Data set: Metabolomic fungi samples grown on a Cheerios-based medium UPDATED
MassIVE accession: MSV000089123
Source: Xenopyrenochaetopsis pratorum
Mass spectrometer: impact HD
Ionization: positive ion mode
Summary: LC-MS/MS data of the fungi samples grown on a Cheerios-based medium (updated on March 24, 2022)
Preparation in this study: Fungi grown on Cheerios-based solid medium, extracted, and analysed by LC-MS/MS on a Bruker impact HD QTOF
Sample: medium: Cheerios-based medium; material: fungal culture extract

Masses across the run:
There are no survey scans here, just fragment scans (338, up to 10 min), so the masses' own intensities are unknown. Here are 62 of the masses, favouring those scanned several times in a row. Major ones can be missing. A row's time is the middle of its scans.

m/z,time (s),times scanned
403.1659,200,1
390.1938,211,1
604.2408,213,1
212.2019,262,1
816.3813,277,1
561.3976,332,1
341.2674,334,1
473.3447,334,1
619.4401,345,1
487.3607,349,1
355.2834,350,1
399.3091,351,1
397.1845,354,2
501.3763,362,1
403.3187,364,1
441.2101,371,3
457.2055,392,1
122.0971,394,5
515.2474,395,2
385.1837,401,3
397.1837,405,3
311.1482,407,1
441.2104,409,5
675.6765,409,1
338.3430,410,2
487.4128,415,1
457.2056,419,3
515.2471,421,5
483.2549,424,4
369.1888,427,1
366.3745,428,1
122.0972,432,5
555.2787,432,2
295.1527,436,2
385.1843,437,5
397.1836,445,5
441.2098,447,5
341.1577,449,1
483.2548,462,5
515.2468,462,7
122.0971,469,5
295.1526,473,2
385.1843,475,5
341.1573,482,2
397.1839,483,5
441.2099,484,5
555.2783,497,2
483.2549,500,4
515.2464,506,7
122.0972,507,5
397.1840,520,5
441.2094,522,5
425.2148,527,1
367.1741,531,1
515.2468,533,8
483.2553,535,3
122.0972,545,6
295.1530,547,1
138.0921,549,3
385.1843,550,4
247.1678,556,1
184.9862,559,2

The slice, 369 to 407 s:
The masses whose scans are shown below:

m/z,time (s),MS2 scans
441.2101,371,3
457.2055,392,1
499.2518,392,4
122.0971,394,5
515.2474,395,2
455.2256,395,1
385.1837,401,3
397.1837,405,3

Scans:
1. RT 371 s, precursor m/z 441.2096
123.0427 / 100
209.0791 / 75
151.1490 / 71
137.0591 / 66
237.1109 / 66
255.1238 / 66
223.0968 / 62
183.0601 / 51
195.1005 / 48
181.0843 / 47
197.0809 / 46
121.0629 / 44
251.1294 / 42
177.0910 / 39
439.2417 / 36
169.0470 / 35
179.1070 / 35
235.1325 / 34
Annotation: Ion C20H34NaO9+, likely [M+Na]+ of C20H34O9; structure open. A better scan would help confirm this. Confidence 0.78.
Fragment ions:
235.1325 C14H19O3+
223.0968 C12H15O4+
179.1070 C11H15O2+
169.0470 C6H10NaO4+
151.1490 C11H19+

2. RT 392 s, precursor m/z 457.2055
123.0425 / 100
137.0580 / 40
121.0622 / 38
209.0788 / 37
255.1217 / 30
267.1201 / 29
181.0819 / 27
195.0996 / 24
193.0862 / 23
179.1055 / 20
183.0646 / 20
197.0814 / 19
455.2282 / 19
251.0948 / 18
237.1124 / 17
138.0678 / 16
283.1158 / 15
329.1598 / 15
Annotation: Ion C20H34NaO10+, likely [M+Na]+ of C20H34O10; structure open. A better scan would help confirm this. Confidence 0.80.
Fragment ions:
329.1598 C16H25O7+
193.0862 C11H13O3+
179.1055 C11H15O2+
138.0678 C8H10O2+•

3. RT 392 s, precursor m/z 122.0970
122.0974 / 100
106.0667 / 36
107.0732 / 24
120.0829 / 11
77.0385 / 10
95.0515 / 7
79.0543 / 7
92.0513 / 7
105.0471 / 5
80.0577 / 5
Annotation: Tentative composition C8H12N+. A better scan would help confirm this.

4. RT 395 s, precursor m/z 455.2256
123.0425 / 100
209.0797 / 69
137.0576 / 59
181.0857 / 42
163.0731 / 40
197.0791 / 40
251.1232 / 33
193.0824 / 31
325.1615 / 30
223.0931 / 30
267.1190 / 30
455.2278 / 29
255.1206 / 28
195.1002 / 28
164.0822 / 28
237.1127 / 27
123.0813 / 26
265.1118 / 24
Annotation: Tentative composition C21H36NaO9+. The call may need more than this one scan. Confidence 0.50.
Fragment ions:
455.2278 C21H36NaO9+ (precursor)
251.1232 C12H20NaO4+
223.0931 C10H16NaO4+
193.0824 C9H14NaO3+
164.0822 C10H12O2+•
163.0731 C8H12NaO2+

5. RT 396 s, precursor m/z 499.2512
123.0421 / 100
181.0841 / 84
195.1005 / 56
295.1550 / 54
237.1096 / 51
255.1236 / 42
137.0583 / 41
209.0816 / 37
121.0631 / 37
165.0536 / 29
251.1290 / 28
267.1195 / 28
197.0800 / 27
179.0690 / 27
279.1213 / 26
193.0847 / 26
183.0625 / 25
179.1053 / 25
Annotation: Candidate ion formulas, none certain: C23H40NaO10+ 0.13.

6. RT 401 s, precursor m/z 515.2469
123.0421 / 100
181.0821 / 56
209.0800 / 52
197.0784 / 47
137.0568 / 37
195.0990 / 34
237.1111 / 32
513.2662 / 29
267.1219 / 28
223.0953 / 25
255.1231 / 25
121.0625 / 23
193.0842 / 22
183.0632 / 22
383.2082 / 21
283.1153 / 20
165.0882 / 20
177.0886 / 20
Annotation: Tentative composition C21H35N6O9+. The call may need more than this one scan. Confidence 0.67.
Fragment ions:
223.0953 C12H15O4+
165.0882 C6H9N6+

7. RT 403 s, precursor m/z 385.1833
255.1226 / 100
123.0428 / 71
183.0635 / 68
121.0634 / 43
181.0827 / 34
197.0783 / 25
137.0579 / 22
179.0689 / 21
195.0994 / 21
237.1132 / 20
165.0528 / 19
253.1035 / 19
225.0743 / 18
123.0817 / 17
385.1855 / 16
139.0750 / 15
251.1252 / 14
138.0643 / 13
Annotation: No annotation.

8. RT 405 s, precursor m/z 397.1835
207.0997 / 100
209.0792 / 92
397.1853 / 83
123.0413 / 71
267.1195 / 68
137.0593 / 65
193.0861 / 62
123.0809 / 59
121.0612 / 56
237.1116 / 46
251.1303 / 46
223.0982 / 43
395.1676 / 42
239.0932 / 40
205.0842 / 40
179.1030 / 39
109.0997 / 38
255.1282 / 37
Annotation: Ion C18H30NaO8+, likely [M+Na]+ of C18H30O8; structure open. A better scan would help confirm this. Confidence 0.84.
Fragment ions:
397.1853 C18H30NaO8+ (precursor)
193.0861 C11H13O3+
179.1030 C9H16NaO2+

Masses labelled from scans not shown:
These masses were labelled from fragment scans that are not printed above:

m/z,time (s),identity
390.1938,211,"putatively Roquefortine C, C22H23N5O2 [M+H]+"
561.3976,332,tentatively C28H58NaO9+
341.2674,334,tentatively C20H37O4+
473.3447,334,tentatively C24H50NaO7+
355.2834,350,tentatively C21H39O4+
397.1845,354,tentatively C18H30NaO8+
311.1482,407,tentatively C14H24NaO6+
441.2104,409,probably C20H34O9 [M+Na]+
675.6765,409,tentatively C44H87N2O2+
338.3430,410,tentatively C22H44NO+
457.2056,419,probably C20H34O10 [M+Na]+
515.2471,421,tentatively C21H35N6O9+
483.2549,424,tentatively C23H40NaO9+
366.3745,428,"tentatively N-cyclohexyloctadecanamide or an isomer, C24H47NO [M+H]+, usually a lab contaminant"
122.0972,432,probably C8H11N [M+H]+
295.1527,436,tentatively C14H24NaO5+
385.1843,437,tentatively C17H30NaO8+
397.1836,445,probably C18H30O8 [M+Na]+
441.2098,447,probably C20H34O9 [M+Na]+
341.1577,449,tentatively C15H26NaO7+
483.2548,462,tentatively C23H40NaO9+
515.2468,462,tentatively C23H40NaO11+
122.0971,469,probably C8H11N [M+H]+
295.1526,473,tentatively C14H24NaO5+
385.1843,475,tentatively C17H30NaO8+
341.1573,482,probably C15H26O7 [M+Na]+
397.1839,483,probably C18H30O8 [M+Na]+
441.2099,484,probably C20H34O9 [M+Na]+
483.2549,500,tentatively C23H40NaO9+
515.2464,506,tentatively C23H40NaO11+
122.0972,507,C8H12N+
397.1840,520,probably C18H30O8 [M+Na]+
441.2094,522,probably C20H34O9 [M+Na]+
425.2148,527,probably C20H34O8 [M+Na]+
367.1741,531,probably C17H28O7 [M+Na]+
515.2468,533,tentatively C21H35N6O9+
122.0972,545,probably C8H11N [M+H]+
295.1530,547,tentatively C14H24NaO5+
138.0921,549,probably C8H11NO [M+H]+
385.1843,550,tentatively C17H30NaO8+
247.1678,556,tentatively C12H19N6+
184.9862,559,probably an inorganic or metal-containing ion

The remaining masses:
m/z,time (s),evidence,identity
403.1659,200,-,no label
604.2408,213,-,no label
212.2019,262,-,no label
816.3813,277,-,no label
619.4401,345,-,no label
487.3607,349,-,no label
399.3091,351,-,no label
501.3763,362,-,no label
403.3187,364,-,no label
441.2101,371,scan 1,probably C20H34O9 [M+Na]+
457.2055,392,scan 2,probably C20H34O10 [M+Na]+
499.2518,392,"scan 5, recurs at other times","no label (perhaps background, or a peak's tail)"
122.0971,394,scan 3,tentatively C8H12N+
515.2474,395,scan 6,tentatively C21H35N6O9+
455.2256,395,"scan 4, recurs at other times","tentatively C21H36NaO9+ (perhaps background, or a peak's tail)"
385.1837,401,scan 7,no label
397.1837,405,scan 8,probably C18H30O8 [M+Na]+
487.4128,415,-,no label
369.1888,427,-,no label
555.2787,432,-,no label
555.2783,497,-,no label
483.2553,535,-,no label